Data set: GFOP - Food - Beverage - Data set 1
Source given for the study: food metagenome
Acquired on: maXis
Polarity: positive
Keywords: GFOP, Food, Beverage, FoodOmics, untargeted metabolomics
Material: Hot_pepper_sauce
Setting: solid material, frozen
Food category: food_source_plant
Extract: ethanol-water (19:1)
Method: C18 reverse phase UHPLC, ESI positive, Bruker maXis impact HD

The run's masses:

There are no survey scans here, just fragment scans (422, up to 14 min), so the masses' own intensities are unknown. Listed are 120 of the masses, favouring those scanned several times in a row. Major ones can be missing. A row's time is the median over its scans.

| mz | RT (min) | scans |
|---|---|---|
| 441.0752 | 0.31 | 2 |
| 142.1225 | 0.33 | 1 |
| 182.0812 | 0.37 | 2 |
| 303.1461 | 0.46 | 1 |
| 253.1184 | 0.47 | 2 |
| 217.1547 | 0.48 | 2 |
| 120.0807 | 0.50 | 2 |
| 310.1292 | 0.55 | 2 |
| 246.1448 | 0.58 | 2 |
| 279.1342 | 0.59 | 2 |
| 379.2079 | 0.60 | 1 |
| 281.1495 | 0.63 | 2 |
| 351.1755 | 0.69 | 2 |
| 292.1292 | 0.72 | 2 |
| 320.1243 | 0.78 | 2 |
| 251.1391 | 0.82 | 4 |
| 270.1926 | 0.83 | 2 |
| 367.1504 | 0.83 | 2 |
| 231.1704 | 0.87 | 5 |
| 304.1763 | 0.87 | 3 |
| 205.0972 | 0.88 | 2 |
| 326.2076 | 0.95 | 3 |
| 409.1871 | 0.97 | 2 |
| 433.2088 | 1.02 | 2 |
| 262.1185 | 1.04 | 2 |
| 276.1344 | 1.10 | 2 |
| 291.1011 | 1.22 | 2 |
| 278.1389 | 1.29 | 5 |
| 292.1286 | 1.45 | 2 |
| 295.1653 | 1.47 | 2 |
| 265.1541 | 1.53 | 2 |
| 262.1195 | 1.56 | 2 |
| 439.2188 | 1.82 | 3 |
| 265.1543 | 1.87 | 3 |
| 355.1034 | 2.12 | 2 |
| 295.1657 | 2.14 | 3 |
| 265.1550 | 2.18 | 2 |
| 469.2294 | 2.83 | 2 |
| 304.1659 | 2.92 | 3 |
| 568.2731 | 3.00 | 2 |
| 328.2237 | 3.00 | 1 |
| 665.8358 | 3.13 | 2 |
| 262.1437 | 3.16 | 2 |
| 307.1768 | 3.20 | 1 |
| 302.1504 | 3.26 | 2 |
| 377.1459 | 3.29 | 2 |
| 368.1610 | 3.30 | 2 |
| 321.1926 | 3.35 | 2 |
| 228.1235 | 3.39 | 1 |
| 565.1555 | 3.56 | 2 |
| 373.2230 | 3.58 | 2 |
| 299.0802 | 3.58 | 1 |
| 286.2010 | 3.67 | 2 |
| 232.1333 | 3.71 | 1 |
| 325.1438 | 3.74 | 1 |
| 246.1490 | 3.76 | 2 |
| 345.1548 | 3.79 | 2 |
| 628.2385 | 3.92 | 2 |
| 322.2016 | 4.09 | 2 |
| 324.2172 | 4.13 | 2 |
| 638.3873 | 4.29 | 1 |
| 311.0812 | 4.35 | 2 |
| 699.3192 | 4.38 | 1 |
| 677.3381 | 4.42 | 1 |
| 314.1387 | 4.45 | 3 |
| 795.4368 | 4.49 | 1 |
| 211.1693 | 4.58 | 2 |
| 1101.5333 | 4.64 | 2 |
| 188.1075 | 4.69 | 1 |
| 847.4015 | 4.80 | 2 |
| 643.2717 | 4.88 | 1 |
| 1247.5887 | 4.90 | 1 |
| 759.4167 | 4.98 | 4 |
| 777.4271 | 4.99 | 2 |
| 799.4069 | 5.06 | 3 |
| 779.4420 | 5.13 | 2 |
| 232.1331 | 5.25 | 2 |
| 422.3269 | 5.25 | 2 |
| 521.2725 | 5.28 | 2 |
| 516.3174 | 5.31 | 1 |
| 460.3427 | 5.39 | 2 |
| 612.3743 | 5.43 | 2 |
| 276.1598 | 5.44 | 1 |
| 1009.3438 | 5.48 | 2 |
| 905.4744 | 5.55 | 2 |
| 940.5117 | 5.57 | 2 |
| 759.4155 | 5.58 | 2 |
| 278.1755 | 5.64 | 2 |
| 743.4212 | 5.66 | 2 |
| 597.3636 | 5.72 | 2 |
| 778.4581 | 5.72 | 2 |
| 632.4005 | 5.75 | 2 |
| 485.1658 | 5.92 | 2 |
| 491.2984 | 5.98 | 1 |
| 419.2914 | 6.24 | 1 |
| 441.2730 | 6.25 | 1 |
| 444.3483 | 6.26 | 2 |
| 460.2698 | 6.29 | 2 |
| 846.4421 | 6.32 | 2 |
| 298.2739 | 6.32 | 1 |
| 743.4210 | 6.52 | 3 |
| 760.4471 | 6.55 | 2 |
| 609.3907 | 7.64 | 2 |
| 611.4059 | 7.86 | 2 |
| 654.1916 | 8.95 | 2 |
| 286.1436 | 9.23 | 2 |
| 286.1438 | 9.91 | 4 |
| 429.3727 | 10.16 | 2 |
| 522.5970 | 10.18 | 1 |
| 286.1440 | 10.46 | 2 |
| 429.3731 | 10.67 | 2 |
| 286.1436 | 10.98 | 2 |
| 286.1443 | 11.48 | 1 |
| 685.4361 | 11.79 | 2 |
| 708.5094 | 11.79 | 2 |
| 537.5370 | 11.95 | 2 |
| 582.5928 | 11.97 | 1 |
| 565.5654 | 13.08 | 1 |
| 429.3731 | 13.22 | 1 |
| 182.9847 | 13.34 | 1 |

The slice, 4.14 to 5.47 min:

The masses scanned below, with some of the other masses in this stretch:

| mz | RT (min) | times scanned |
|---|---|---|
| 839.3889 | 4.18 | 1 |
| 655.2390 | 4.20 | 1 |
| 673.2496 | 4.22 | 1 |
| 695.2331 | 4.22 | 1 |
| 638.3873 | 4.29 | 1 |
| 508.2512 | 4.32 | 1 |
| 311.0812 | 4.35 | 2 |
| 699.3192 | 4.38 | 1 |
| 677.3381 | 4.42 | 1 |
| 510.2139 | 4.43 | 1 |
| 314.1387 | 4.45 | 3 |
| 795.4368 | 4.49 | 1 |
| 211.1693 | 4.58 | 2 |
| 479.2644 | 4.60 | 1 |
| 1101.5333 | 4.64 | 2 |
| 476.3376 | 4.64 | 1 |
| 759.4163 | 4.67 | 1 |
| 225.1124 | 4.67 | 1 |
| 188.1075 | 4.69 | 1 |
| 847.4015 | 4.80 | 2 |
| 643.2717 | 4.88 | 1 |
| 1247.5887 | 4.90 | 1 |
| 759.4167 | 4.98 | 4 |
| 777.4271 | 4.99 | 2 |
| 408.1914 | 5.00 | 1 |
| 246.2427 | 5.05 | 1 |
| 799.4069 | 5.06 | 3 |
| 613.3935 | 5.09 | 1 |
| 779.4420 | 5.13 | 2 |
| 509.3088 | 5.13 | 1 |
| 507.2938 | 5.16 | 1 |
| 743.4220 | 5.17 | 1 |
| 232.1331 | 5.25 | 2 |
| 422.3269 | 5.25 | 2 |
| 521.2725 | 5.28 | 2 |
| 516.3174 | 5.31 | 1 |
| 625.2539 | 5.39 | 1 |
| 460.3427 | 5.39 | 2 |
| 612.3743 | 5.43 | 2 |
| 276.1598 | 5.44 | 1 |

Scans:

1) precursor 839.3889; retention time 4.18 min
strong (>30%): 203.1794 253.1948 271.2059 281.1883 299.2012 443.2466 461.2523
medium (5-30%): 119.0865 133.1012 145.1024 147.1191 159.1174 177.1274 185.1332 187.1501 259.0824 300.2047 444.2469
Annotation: Ion C38H63O20+, likely [M+H]+ of C38H62O20; structure open. Confidence 0.82. Class: Prenol lipids.
Peak assignments: 133.1012 C10H13+; 159.1174 C12H15+; 177.1274 C12H17O+; 185.1332 C14H17+; 203.1794 C15H23+; 253.1948 C19H25+; 271.2059 C19H27O+; 299.2012 C20H27O2+; 443.2466 C19H39O11+; 461.2523 C26H37O7+

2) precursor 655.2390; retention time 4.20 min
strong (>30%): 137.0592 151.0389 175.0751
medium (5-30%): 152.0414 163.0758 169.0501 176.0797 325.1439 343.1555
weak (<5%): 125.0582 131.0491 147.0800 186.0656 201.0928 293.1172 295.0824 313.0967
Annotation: Best ion formula, uncertain: C34H39O13+. Confidence 0.86.
Peak assignments: 137.0592 C8H9O2+; 151.0389 C8H7O3+; 163.0758 C10H11O2+; 169.0501 C8H9O4+; 175.0751 C11H11O2+; 295.0824 C14H15O7+; 325.1439 C20H21O4+

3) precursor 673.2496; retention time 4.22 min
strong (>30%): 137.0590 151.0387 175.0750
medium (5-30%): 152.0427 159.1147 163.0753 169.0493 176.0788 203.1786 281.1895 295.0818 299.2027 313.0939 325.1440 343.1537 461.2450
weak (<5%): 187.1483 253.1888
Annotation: Ion formula C34H41O14+; adduct and structure open. Confidence 0.95.
Peak assignments: 137.0590 C8H9O2+; 151.0387 C8H7O3+; 163.0753 C10H11O2+; 169.0493 C8H9O4+; 175.0750 C11H11O2+; 187.1483 C14H19+; 203.1786 C15H23+; 281.1895 C20H25O+; 295.0818 C14H15O7+; 325.1440 C20H21O4+; 343.1537 C20H23O5+

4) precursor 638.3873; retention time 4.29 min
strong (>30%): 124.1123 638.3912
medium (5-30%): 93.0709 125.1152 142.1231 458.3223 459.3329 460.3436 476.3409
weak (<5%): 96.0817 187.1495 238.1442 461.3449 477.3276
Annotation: Precursor loses C6H12O6 to 458.3223. Small ions: 142.1231 C8H16NO+, 124.1123 C8H14N+.

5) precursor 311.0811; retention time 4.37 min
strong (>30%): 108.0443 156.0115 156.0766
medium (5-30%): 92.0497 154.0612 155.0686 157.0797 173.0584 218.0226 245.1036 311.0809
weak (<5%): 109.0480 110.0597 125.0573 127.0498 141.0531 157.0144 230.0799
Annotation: [M+H]+ of C12H14N4O4S, probably Sulfadimethoxine, COc1cc(NS(=O)(=O)c2ccc(N)cc2)nc(OC)n1. Confidence 0.79. Class: Benzene and substituted derivatives.
Peak assignments: 92.0497 C6H6N+ from *c1ccc(N)cc1; 108.0443 C6H6NO+; 154.0612 C6H8N3O2+ from *Nc1cc(OC)nc(OC)n1; 156.0115 C6H6NO2S+ from *S(=O)(=O)c1ccc(N)cc1; 156.0766 C6H10N3O2+ from *Nc1cc(OC)nc(OC)n1; 218.0226 C6H8N3O4S+ from *S(=O)(=O)Nc1cc(OC)nc(OC)n1; 245.1036 C12H13N4O2+; 311.0809 precursor
Possible structures for C12H14N4O4S [M+H]+ (probability): Sulfadimethoxine, COc1cc(NS(=O)(=O)c2ccc(N)cc2)nc(OC)n1 79%; sulphamoprine, COc1cc(OC)nc(NS(=O)(=O)c2ccc(N)cc2)n1 9%; Sulfadoxine, COc1ncnc(NS(=O)(=O)c2ccc(N)cc2)c1OC 5%; none of these 7%

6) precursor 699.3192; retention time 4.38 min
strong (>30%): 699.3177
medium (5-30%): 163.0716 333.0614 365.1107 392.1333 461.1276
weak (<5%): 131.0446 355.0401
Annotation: Ion formula C32H52NaO15+; adduct and structure open. This ion alone may not settle the call.

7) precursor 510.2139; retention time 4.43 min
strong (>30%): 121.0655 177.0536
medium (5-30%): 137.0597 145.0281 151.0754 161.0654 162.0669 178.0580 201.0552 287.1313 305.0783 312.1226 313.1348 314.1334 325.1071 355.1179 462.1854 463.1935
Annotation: [M+H]+ of C28H31NO8, probably Erythro-canabisine H, COc1cc(C(O)C(CO)Oc2ccc(C=CC(=O)NCCc3ccc(O)cc3)cc2OC)ccc1O. Confidence 0.73. Class: Lignan glycosides.
Peak assignments: 121.0655 C8H9O+ from *CCc1ccc(O)cc1; 137.0597 C8H9O2+; 145.0281 C9H5O2+; 151.0754 C9H11O2+; 177.0536 C10H9O3+ feruloyl acylium; 201.0552 C12H9O3+; 312.1226 C18H18NO4+ from *Oc1ccc(C=CC(=O)NCCc2ccc(O)cc2)cc1OC; 325.1071 C19H17O5+; 355.1179 C20H19O6+
Possible structures for C28H31NO8 [M+H]+ (probability): Erythro-canabisine H, COc1cc(C(O)C(CO)Oc2ccc(C=CC(=O)NCCc3ccc(O)cc3)cc2OC)ccc1O 73%; none of these 27%

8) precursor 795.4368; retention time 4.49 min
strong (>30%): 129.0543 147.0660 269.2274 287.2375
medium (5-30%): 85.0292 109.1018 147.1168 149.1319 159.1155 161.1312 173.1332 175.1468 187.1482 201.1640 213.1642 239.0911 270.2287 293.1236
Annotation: Small ions: 173.1332 C13H17+, 149.1319 C11H17+, 147.1168 C11H15+, 109.1018 C8H13+.

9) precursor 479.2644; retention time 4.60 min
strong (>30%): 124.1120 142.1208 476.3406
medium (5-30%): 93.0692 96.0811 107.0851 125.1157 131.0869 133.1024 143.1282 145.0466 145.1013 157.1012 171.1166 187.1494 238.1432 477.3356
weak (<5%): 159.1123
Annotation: Small ions: 171.1166 C13H15+, 157.1012 C12H13+, 145.1013 C11H13+, 124.1120 C8H14N+, 107.0851 C8H11+, 96.0811 C6H10N+, 93.0692 C7H9+.

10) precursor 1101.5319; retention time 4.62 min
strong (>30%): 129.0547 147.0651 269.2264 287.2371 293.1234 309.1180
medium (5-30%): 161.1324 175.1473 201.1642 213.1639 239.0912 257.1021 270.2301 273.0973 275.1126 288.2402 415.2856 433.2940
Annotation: [M+H]+ of C50H84O26; a weak lead is C=CC(C)(CCC=C(CO)CCC=C(C)CCC=C(C)COC1OC(COC2OC(C)C(O)C(O)C2O)C(OC2OC(C)C(O)C(O)C2O)C(O)C1O)OC1OC(CO)C(OC2OC(CO)C(O)C(O)C2O)C(O)C1O or something close to it. Confidence 0.52. Class: Prenol lipids.
Peak assignments: 129.0547 C6H9O3+; 147.0651 C6H11O4+; 161.1324 C12H17+; 175.1473 C13H19+; 201.1642 C15H21+; 213.1639 C16H21+; 239.0912 C12H15O5+; 257.1021 C12H17O6+; 269.2264 C20H29+; 273.0973 C12H17O7+; 275.1126 C12H19O7+; 287.2371 C20H31O+; 293.1234 C12H21O8+; 309.1180 C12H21O9+; 415.2856 C26H39O4+; 433.2940 C26H41O5+
Possible structures for C50H84O26 [M+H]+ (probability): C=CC(C)(CCC=C(CO)CCC=C(C)CCC=C(C)COC1OC(COC2OC(C)C(O)C(O)C2O)C(OC2OC(C)C(O)C(O)C2O)C(O)C1O)OC1OC(CO)C(OC2OC(CO)C(O)C(O)C2O)C(O)C1O 8%; C=CC(C)(CCC=C(C)CCC=C(C)C(O)CC=C(C)COC1OC(COC2OC(C)C(O)C(O)C2O)C(OC2OC(C)C(O)C(O)C2O)C(O)C1O)OC1OC(CO)C(O)C(O)C1OC1OC(CO)C(O)C(O)C1O 6%; Capsianoside III, C=CC(C)(CCC=C(C)CCC=C(C)CCC=C(C)COC1OC(CO)C(O)C(O)C1OC1OC(COC2OC(C)C(O)C(O)C2O)C(O)C(O)C1O)OC1OC(CO)C(O)C(O)C1OC1OC(CO)C(O)C(O)C1O 3%; none of these 83%

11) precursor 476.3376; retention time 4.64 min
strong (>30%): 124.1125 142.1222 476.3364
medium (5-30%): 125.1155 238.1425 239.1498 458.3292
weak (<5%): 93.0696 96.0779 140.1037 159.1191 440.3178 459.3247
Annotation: Ion C28H46NO5+, likely [M+H]+ of C28H45NO5; structure open. Confidence 0.75.
Peak assignments: 124.1125 C8H14N+; 142.1222 C8H16NO+; 476.3364 precursor

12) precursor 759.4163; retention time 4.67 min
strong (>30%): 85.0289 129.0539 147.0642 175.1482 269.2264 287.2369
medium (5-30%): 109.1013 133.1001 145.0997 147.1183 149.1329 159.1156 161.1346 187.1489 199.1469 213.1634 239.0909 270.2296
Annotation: Ion C38H63O15+, likely [M+H]+ of C38H62O15; structure open. Confidence 0.81. Class: Prenol lipids.
Peak assignments: 85.0289 C4H5O2+; 109.1013 C8H13+; 129.0539 C6H9O3+; 147.0642 C6H11O4+; 149.1329 C11H17+; 175.1482 C13H19+; 187.1489 C14H19+; 213.1634 C16H21+; 239.0909 C12H15O5+; 269.2264 C20H29+; 287.2369 C20H31O+

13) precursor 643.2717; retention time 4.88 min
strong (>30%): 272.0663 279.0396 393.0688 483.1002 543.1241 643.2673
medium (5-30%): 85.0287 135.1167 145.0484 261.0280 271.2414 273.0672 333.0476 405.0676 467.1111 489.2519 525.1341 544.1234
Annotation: Small ions: 135.1167 C10H15+, 85.0287 C4H5O2+.

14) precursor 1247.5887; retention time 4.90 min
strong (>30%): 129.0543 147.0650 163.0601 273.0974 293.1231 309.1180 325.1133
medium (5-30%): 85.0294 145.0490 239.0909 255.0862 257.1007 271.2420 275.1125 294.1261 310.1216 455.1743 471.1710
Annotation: [M+H]+ of C56H94O30; a weak lead is C=CC(C)(CCC=C(C)CCC=C(C)CCC=C(C)COC1OC(COC2OC(C)C(O)C(O)C2O)C(OC2OC(C)C(OC3OC(CO)C(O)C(O)C3O)C(O)C2O)C(O)C1O)OC1OC(CO)C(O)C(O)C1OC1OC(CO)C(O)C(O)C1O or something close to it. Confidence 0.52. Class: Prenol lipids.
Peak assignments: 85.0294 C4H5O2+; 129.0543 C6H9O3+; 145.0490 C6H9O4+; 147.0650 C6H11O4+; 163.0601 C6H11O5+; 239.0909 C12H15O5+; 255.0862 C12H15O6+; 257.1007 C12H17O6+; 271.2420 C20H31+; 273.0974 C12H17O7+; 275.1125 C12H19O7+; 293.1231 C12H21O8+; 309.1180 C12H21O9+; 325.1133 C12H21O10+; 455.1743 C18H31O13+; 471.1710 C18H31O14+

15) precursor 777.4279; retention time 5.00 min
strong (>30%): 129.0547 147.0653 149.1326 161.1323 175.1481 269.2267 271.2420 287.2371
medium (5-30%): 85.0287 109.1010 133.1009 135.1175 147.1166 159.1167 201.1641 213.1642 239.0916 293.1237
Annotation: Ion C38H65O16+, likely [M+H]+ of C38H64O16; structure open. Confidence 0.95.
Peak assignments: 85.0287 C4H5O2+; 109.1010 C8H13+; 129.0547 C6H9O3+; 133.1009 C10H13+; 135.1175 C10H15+; 147.0653 C6H11O4+; 147.1166 C11H15+; 149.1326 C11H17+; 159.1167 C12H15+; 161.1323 C12H17+; 175.1481 C13H19+; 201.1641 C15H21+; 213.1642 C16H21+; 239.0916 C12H15O5+; 269.2267 C20H29+; 271.2420 C20H31+; 287.2371 C20H31O+; 293.1237 C12H21O8+

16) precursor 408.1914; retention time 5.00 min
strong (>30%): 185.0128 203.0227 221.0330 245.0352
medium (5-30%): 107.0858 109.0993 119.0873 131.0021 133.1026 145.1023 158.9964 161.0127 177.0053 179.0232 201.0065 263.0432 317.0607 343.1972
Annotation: Small ions: 107.0858 C8H11+.

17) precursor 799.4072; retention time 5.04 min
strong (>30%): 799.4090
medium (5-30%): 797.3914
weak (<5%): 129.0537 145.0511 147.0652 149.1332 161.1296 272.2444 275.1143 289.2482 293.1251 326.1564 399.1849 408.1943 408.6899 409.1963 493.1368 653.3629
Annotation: Elutes with scan 15, and the two masses fit one molecule, C38H64O16, as [M+H]+ there and [M+Na]+ here. So this ion is probably C38H64NaO16+.
Peak assignments: 129.0537 C6H9O3+; 147.0652 C6H11O4+; 149.1332 C11H17+; 399.1849 C16H31O11+; 408.1943 C25H28O5+•; 799.4090 precursor

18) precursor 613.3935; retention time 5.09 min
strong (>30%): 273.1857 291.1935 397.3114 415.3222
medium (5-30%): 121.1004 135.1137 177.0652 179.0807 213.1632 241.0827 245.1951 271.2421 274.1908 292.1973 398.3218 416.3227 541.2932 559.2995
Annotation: Small ions: 121.1004 C9H13+.

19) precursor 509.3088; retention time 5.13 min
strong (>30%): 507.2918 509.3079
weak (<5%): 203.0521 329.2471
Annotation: Best ion formula, uncertain: C26H46NaO8+.

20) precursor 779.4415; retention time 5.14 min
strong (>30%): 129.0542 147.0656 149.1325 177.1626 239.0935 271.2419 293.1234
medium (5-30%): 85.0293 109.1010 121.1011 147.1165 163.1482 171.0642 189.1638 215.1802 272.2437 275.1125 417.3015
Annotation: Small ions: 163.1482 C12H19+, 149.1325 C11H17+, 147.1165 C11H15+, 121.1011 C9H13+, 109.1010 C8H13+.

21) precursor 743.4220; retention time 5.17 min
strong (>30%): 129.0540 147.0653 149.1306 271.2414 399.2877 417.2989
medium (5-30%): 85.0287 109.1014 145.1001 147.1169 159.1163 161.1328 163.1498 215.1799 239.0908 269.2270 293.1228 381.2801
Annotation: Ion C38H63O14+, likely [M+H]+ of C38H62O14; structure open. Confidence 0.77. Class: Prenol lipids.
Peak assignments: 85.0287 C4H5O2+; 109.1014 C8H13+; 129.0540 C6H9O3+; 145.1001 C11H13+; 147.0653 C6H11O4+; 147.1169 C11H15+; 159.1163 C12H15+; 161.1328 C12H17+; 215.1799 C16H23+; 239.0908 C12H15O5+; 269.2270 C20H29+; 271.2414 C20H31+; 293.1228 C12H21O8+; 381.2801 C26H37O2+; 399.2877 C26H39O3+; 417.2989 C26H41O4+

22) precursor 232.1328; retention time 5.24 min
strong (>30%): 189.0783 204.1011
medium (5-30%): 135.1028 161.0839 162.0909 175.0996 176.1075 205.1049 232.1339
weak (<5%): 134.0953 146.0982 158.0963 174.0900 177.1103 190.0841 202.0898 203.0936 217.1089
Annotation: Ion C14H18NO2+, likely [M+H]+ of C14H17NO2; structure open. Confidence 0.71.
Peak assignments: 158.0963 C11H12N+; 162.0909 C10H12NO+; 175.0996 C11H13NO+•; 176.1075 C11H14NO+; 189.0783 C11H11NO2+•; 204.1011 C12H14NO2+; 232.1339 precursor
Possible structures for C14H17NO2 [M+H]+ (probability): 6-ethoxy-2,2,4-trimethylquinolin-8-one, CCOC1=CC(=O)C2=NC(C)(C)C=C(C)C2=C1 17%; none of these 83%

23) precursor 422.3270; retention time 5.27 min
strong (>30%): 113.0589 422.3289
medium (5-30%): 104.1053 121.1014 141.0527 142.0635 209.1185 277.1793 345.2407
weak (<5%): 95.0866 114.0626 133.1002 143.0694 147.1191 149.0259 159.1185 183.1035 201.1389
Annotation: Ion formula C25H44NO4+; adduct and structure open. Confidence 0.99. Class: Prenol lipids.
Peak assignments: 113.0589 C6H9O2+; 121.1014 C9H13+; 143.0694 C7H11O3+; 277.1793 C17H25O3+; 345.2407 C22H33O3+; 422.3289 precursor

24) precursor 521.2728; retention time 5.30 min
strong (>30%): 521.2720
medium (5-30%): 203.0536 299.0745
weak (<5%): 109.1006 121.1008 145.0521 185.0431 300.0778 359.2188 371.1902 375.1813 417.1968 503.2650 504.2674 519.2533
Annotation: Precursor loses C6H10O5 to 359.2188. Small ions: 121.1008 C9H13+, 109.1006 C8H13+.

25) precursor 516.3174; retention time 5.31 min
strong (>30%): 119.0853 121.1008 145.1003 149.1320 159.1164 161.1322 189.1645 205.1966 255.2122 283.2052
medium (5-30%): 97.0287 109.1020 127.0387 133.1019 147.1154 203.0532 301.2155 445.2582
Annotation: Best ion formula, uncertain: C26H46NO9+. Confidence 0.70.
Peak assignments: 97.0287 C5H5O2+; 109.1020 C8H13+; 119.0853 C9H11+; 121.1008 C9H13+; 127.0387 C6H7O3+; 133.1019 C10H13+; 145.1003 C11H13+; 149.1320 C11H17+; 159.1164 C12H15+; 161.1322 C12H17+; 189.1645 C14H21+; 283.2052 C20H27O+; 445.2582 C26H37O6+

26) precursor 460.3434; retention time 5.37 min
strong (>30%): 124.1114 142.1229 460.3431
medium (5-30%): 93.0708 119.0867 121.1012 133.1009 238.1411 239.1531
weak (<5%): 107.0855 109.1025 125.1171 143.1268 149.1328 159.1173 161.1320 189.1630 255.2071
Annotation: Best ion formula, uncertain: C28H46NO4+. Confidence 0.53.
Peak assignments: 107.0855 C8H11+; 121.1012 C9H13+; 124.1114 C8H14N+; 133.1009 C10H13+; 142.1229 C8H16NO+; 149.1328 C11H17+; 159.1173 C12H15+; 161.1320 C12H17+; 189.1630 C14H21+; 460.3431 precursor

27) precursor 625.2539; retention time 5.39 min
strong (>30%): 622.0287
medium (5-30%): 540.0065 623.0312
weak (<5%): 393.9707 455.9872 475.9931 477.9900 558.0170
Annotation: Best ion formula, uncertain: C36H37N2O8+. Some main peaks are unassigned, so the spectrum may be mixed.

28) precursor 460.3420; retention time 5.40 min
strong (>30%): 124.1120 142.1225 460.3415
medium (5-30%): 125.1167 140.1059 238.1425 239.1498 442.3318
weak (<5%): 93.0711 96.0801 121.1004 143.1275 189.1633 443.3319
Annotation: Ion formula C28H46NO4+; adduct and structure open. Confidence 0.98.
Peak assignments: 96.0801 C6H10N+; 124.1120 C8H14N+; 142.1225 C8H16NO+; 442.3318 C28H44NO3+; 460.3415 precursor

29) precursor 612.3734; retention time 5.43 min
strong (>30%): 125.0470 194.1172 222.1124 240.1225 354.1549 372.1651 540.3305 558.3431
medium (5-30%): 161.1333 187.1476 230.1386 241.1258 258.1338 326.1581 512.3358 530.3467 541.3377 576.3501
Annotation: Formula candidates: C32H54NO10+ 0.87. If C32H54NO10+: assigned product ions: 576.3501 C32H50NO8+, 558.3431 C32H48NO7+, 541.3377 C29H49O9+, 540.3305 C32H46NO6+, 530.3467 C31H48NO6+, 512.3358 C31H46NO5+, 372.1651 C17H26NO8+, 354.1549 C17H24NO7+, 326.1581 C16H24NO6+, 258.1338 C12H20NO5+, 240.1225 C12H18NO4+, 230.1386 C11H20NO4+, 222.1124 C12H16NO3+, 194.1172 C11H16NO2+, 187.1476 C14H19+, 161.1333 C12H17+. Precursor loses 2 H2O to 576.3501.

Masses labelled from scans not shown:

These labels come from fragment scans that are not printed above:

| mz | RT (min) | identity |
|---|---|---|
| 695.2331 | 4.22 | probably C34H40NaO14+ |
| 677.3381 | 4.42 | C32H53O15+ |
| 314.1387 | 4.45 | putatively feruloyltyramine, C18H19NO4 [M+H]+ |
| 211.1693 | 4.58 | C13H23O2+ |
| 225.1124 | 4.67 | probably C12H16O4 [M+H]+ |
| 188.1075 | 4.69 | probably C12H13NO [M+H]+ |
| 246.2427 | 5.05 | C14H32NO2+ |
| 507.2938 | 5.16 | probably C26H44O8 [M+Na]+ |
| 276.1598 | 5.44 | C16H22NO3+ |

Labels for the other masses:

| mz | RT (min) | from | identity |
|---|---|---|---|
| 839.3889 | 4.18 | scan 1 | probably C38H62O20 [M+H]+ |
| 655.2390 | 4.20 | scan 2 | tentatively C34H39O13+ |
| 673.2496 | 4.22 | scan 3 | C34H41O14+ |
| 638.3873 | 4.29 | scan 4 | unknown |
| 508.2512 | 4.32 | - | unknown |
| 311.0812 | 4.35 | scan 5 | likely Sulfadimethoxine, C12H14N4O4S [M+H]+, often an added standard |
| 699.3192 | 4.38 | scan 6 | probably C32H52NaO15+ |
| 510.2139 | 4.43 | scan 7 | likely Erythro-canabisine H, C28H31NO8 [M+H]+ |
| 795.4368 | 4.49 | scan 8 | unknown |
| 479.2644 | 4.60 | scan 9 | unknown |
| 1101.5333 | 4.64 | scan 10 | tentatively C=CC(C)(CCC=C(CO)CCC=C(C)CCC=C(C)COC1OC(COC2OC(C)C(O)C(O)C2O)C(OC2OC(C)C(O)C(O)C2O)C(O)C1O)OC1OC(CO)C(OC2OC(CO)C(O)C(O)C2O)C(O)C1O or an isomer, C50H84O26 [M+H]+ |
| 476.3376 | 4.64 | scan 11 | probably C28H45NO5 [M+H]+ |
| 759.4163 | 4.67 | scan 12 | probably C38H62O15 [M+H]+ |
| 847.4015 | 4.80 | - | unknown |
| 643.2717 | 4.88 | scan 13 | unknown |
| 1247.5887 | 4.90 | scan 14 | tentatively C=CC(C)(CCC=C(C)CCC=C(C)CCC=C(C)COC1OC(COC2OC(C)C(O)C(O)C2O)C(OC2OC(C)C(OC3OC(CO)C(O)C(O)C3O)C(O)C2O)C(O)C1O)OC1OC(CO)C(O)C(O)C1OC1OC(CO)C(O)C(O)C1O or an isomer, C56H94O30 [M+H]+ |
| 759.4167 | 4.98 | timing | probably [M+H-H2O]+ of the molecule that gives 777.4271 (C38H64O16) |
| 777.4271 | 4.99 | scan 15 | probably C38H64O16 [M+H]+ |
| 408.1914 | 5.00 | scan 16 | unknown |
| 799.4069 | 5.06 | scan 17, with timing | probably [M+Na]+ of the molecule that gives 777.4271 (C38H64O16) |
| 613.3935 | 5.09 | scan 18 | unknown |
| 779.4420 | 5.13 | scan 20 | unknown |
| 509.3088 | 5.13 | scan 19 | tentatively C26H46NaO8+ |
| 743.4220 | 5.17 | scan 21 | probably C38H62O14 [M+H]+ |
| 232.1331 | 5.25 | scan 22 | probably C14H17NO2 [M+H]+ |
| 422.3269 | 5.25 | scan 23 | C25H44NO4+ |
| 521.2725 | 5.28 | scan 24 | unknown |
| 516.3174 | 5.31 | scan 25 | tentatively C26H46NO9+ |
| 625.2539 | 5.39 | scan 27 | tentatively C36H37N2O8+ (the spectrum may be mixed) |
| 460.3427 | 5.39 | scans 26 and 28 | tentatively C28H46NO4+ |
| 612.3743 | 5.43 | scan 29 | unknown |

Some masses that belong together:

- At 4.99 min, 3 masses probably come from one molecule, C38H64O16: 777.4271 [M+H]+, 799.4069 [M+Na]+ and 759.4167 [M+H-H2O]+.